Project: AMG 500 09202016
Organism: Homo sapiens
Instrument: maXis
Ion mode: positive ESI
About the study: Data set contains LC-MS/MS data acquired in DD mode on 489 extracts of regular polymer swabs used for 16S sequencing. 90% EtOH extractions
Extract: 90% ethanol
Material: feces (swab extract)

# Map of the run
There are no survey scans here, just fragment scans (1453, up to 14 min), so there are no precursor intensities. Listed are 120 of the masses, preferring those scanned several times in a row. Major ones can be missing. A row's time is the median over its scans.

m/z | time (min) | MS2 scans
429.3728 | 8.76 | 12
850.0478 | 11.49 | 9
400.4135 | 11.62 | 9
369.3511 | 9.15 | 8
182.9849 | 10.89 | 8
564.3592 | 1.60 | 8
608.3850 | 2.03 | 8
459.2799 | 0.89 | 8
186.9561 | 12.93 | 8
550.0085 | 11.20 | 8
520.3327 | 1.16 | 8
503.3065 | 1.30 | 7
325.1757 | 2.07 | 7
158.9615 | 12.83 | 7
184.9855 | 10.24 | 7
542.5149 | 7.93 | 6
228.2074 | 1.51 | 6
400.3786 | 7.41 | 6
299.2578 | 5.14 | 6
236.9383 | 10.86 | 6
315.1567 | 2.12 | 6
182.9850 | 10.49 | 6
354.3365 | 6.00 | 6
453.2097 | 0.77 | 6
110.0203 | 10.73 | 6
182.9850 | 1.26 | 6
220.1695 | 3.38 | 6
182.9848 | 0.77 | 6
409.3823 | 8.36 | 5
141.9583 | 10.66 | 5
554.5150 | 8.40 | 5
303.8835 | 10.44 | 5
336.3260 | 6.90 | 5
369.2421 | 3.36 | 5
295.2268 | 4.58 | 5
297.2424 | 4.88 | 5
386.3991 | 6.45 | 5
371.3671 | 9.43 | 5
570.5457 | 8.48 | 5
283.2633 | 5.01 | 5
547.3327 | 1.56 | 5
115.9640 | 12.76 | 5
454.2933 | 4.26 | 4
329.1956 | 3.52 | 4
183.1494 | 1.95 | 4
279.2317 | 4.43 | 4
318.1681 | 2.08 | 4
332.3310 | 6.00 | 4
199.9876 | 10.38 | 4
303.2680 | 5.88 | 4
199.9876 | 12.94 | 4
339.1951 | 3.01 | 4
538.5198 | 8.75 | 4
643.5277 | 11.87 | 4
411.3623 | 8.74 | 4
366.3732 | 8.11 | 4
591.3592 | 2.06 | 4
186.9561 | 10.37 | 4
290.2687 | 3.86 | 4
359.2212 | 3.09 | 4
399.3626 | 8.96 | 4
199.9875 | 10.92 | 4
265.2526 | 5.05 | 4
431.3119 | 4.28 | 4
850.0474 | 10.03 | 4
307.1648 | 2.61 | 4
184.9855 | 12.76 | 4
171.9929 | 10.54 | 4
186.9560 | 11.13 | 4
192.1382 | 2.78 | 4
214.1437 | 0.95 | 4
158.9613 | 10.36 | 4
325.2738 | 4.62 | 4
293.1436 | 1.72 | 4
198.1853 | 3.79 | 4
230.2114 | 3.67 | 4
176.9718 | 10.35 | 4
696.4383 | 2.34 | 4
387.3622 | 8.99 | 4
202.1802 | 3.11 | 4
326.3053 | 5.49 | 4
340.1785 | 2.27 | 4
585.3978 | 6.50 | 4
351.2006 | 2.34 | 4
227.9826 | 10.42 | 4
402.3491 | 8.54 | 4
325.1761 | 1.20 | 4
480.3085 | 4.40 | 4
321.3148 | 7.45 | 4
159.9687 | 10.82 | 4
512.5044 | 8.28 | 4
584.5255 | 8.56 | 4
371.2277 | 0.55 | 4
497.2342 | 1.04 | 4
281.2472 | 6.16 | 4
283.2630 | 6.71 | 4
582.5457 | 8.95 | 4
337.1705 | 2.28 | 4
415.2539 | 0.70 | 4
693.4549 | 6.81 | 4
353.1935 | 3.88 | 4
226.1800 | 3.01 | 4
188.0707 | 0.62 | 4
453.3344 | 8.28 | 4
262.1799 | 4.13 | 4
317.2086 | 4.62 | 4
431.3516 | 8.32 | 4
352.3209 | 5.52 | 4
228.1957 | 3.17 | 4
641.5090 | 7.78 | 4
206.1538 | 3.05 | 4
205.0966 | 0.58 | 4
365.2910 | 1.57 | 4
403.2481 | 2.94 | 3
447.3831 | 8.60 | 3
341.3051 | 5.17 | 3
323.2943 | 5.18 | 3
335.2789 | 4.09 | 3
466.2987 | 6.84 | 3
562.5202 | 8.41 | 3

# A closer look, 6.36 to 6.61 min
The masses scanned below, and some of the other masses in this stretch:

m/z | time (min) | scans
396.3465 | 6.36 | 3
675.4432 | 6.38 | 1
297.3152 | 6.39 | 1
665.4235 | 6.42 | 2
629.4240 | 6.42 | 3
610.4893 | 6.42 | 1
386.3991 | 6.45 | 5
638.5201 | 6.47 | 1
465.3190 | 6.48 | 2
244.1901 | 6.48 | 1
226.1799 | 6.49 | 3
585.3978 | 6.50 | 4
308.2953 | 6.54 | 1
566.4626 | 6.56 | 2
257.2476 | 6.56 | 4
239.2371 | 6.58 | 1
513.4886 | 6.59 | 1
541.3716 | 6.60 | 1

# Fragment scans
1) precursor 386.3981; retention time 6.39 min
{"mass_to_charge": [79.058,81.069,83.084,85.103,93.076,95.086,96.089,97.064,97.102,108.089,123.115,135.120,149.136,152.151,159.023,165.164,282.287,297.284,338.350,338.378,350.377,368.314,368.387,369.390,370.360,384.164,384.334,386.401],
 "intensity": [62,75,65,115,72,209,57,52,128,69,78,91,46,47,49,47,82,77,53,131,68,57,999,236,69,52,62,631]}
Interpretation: Ion formula probably C24H52NO2+.

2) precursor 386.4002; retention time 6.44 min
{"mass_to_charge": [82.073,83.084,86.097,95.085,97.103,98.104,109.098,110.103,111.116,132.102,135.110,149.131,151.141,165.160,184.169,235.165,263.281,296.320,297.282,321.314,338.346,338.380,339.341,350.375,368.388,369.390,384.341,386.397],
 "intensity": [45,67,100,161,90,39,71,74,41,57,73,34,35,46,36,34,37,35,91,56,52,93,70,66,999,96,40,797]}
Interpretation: Ion formula probably C24H52NO2+.
Annotated peaks: 386.397: C24H52NO2+ (precursor); 368.388: C24H50NO+ loss of H2O; 132.102: C6H14NO2+; 111.116: C8H15+; 95.085: C7H11+; 86.097: C5H12N+

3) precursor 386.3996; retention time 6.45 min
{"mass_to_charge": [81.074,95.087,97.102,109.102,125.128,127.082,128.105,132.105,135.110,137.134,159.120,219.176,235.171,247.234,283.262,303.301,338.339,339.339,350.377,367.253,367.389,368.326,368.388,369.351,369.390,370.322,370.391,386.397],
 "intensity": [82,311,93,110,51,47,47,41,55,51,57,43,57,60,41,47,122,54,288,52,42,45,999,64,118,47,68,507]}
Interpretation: Ion C24H52NO2+, likely [M+H]+ of C24H51NO2; structure open.
Annotated peaks: 386.397: C24H52NO2+ (precursor); 368.388: C24H50NO+ loss of H2O; 350.377: C24H48N+ loss of 2 H2O; 109.102: C8H13+; 97.102: C7H13+

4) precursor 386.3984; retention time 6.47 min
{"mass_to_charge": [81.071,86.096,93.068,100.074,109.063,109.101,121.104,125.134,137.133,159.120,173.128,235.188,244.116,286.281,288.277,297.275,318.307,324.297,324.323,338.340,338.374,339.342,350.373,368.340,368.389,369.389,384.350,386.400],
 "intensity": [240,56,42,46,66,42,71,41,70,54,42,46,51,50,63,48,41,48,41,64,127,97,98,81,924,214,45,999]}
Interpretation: Ion formula probably C24H52NO2+.
Annotated peaks: 386.400: C24H52NO2+ (precursor); 368.389: C24H50NO+ loss of H2O; 137.133: C10H17+; 109.101: C8H13+; 86.096: C5H12N+; 81.071: C6H9+

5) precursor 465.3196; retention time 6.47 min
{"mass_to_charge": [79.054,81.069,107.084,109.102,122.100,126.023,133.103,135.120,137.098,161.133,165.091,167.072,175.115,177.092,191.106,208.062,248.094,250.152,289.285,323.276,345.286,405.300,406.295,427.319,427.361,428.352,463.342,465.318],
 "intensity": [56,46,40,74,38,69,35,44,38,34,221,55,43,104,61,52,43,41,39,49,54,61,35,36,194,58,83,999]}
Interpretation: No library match. No confident formula. Precursor loses C2H4O2 to 405.300. Small ions: 161.133 C12H17+, 109.102 C8H13+, 79.054 C6H7+.

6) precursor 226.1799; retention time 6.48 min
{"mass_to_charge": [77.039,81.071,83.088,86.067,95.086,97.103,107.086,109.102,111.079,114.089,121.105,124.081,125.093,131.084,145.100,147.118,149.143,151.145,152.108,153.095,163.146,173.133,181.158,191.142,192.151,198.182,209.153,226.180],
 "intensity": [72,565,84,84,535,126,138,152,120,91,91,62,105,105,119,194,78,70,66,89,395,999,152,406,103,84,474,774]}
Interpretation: The ion is C13H24NO2+.
Annotated peaks: 226.180: C13H24NO2+ (precursor); 209.153: C13H21O2+ loss of NH3; 192.151: C13H20O+•; 191.142: C13H19O+ loss of H2O + NH3; 181.158: C12H21O+ loss of CH3NO; 173.133: C13H17+ loss of 2 H2O + NH3; 152.108: C9H14NO+ loss of C4H10O; 109.102: C8H13+; 107.086: C8H11+; 95.086: C7H11+; 81.071: C6H9+; 77.039: C6H5+

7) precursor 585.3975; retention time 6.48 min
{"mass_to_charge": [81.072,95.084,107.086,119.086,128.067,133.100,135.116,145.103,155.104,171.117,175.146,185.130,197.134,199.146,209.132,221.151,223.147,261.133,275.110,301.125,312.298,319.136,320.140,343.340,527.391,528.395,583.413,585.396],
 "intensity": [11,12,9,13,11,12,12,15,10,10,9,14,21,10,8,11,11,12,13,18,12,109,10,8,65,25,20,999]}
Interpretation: Ion formula probably C30H58NaO9+.
Annotated peaks: 585.396: C30H58NaO9+ (precursor); 527.391: C28H56NaO7+ loss of C2H2O2; 319.136: C12H24NaO8+; 301.125: C12H22NaO7+; 275.110: C10H20NaO7+; 261.133: C12H21O6+; 223.147: C17H19+; 221.151: C12H22NaO2+; 209.132: C16H17+; 171.117: C13H15+; 155.104: C7H16NaO2+; 119.086: C9H11+; 107.086: C8H11+

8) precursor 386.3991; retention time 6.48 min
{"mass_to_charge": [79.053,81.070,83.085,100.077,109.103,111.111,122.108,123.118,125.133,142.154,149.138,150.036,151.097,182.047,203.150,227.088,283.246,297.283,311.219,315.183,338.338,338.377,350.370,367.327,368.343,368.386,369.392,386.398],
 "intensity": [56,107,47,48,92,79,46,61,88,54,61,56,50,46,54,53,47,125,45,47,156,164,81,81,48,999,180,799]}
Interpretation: Ion formula probably C24H52NO2+.

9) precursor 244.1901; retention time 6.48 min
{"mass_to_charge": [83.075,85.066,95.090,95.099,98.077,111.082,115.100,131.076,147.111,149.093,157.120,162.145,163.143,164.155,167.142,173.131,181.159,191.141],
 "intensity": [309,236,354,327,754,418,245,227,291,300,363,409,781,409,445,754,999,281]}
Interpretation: Ion formula probably C13H26NO3+. Some main peaks are unassigned, so the spectrum may be mixed.

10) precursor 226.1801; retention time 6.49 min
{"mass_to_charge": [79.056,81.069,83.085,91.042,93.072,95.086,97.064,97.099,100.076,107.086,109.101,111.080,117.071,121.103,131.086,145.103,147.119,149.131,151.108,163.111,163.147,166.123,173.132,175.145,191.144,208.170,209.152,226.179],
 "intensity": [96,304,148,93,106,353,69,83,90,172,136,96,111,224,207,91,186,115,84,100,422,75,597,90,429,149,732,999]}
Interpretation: The ion is C13H24NO2+.
Annotated peaks: 226.179: C13H24NO2+ (precursor); 208.170: C13H22NO+ loss of H2O; 191.144: C13H19O+ loss of H2O + NH3; 173.132: C13H17+ loss of 2 H2O + NH3; 166.123: C10H16NO+ loss of C3H8O; 163.111: C11H15O+; 131.086: C10H11+; 117.071: C9H9+; 111.080: C7H11O+; 109.101: C8H13+; 107.086: C8H11+; 100.076: C5H10NO+; 95.086: C7H11+; 91.042: C6H5N+•; 83.085: C6H11+; 81.069: C6H9+

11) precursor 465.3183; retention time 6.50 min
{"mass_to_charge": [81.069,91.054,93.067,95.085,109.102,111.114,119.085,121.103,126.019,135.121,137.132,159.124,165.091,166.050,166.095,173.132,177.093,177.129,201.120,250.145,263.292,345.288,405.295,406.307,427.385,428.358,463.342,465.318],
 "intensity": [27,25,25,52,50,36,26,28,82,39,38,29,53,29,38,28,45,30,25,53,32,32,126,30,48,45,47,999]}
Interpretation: Ion formula probably C25H46NaO6+.

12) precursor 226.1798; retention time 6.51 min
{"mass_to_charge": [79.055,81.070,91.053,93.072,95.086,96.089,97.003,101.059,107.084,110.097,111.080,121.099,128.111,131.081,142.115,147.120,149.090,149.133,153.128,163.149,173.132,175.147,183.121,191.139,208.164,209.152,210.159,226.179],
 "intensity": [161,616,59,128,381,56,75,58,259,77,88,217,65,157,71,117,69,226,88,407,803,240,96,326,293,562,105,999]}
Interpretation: The ion is C13H24NO2+. A better scan would help confirm this.
Annotated peaks: 226.179: C13H24NO2+ (precursor); 173.132: C13H17+ loss of 2 H2O + NH3; 163.149: C12H19+ loss of CH5NO2; 153.128: C10H17O+ loss of C3H7NO; 149.133: C11H17+ loss of C2H7NO2; 111.080: C7H11O+; 101.059: C5H9O2+; 95.086: C7H11+; 81.070: C6H9+; 79.055: C6H7+

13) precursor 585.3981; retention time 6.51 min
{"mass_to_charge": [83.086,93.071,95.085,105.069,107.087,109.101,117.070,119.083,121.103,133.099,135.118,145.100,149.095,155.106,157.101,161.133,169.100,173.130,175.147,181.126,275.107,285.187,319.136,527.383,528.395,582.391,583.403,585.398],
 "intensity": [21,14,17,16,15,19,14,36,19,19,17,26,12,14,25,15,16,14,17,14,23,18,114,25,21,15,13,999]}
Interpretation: Tentatively CCCCCCCCCCCCCCCCCC(=O)OCCOCCOCCOCCOCCOCC(=O)O or a related isomer (C30H58O9, [M+Na]+). A better scan would help confirm this.
Annotated peaks: 585.398: C30H58NaO9+ (precursor); 319.136: C12H24NaO8+; 157.101: C12H13+; 155.106: C9H15O2+; 149.095: C10H13O+; 117.070: C9H9+; 109.101: C8H13+; 105.069: C8H9+; 95.085: C7H11+; 83.086: C6H11+

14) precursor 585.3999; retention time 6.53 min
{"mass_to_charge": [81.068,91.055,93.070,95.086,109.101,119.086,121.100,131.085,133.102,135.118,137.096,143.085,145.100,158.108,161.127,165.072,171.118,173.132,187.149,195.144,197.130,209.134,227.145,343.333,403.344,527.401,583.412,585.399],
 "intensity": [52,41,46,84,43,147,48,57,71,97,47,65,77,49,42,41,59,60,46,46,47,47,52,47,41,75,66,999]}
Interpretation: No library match. No confident formula. Small ions: 173.132 C13H17+, 143.085 C11H11+, 137.096 C9H13O+, 135.118 C10H15+, 109.101 C8H13+, 95.086 C7H11+, 93.070 C7H9+.

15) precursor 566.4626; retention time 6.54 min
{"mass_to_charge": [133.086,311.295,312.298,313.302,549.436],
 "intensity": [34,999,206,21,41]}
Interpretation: [M+NH4]+ of C30H60O8; probably CCCCCCCCCCCCCCCCCC(=O)OCCOCCOCCOCCOCCOCCO or a near isomer.
Annotated peaks: 549.436: C30H61O8+ loss of NH3; 311.295: C20H39O2+

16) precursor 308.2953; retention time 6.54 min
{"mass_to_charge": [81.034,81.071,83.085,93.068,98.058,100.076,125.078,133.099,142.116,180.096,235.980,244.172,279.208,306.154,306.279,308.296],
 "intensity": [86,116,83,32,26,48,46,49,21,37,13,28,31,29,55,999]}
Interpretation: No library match. No confident formula. Small ions: 100.076 C5H10NO+, 81.034 C5H5O+.

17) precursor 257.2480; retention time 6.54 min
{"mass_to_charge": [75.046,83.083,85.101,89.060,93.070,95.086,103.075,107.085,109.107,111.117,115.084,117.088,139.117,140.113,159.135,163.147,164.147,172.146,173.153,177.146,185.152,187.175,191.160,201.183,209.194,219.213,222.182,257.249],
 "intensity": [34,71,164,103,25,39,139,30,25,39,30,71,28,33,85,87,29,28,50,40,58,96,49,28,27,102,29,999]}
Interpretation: The ion is C16H33O2+.

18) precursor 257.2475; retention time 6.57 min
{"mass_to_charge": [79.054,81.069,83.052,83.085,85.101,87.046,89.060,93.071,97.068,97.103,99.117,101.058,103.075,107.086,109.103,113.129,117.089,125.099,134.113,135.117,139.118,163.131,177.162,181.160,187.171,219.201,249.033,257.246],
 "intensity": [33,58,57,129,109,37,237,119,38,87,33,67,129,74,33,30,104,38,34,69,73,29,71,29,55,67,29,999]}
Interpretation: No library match. Ranked ion formulas (unconfirmed): C16H33O2+, score 0.93. If right, neutral C16H32O2, [M+H]+. Assuming C16H33O2+: fragments: 135.117 C10H15+, 107.086 C8H11+, 103.075 C5H11O2+, 99.117 C7H15+, 93.071 C7H9+, 85.101 C6H13+, 83.085 C6H11+, 81.069 C6H9+, 79.054 C6H7+.

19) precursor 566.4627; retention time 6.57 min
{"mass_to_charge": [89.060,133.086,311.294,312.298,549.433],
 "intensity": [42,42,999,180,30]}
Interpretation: [M+NH4]+ of C30H60O8; probably CCCCCCCCCCCCCCCCCC(=O)OCCOCCOCCOCCOCCOCCO or a near isomer.
Annotated peaks: 311.294: C20H39O2+

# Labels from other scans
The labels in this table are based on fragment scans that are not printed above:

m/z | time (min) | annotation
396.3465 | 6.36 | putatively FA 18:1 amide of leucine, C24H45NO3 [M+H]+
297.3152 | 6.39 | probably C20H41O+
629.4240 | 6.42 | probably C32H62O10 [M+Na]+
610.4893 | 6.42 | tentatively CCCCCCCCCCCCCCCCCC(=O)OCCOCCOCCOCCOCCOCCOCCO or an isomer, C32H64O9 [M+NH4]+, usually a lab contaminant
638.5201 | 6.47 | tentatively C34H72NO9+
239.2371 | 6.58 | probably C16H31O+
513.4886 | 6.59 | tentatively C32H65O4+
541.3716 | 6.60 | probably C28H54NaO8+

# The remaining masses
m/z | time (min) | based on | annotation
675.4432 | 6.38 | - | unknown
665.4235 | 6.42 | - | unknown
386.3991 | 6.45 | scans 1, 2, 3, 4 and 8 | probably C24H51NO2 [M+H]+
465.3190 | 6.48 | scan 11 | tentatively C25H46NaO6+
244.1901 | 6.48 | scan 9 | tentatively C13H26NO3+ (the spectrum may be mixed)
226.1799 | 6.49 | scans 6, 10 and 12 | C13H24NO2+
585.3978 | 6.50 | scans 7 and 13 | tentatively CCCCCCCCCCCCCCCCCC(=O)OCCOCCOCCOCCOCCOCC(=O)O or an isomer, C30H58O9 [M+Na]+, usually a lab contaminant
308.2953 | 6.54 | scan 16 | unknown
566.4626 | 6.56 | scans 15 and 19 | likely CCCCCCCCCCCCCCCCCC(=O)OCCOCCOCCOCCOCCOCCO or an isomer, C30H60O8 [M+NH4]+, usually a lab contaminant
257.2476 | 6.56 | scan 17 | probably C16H33O2+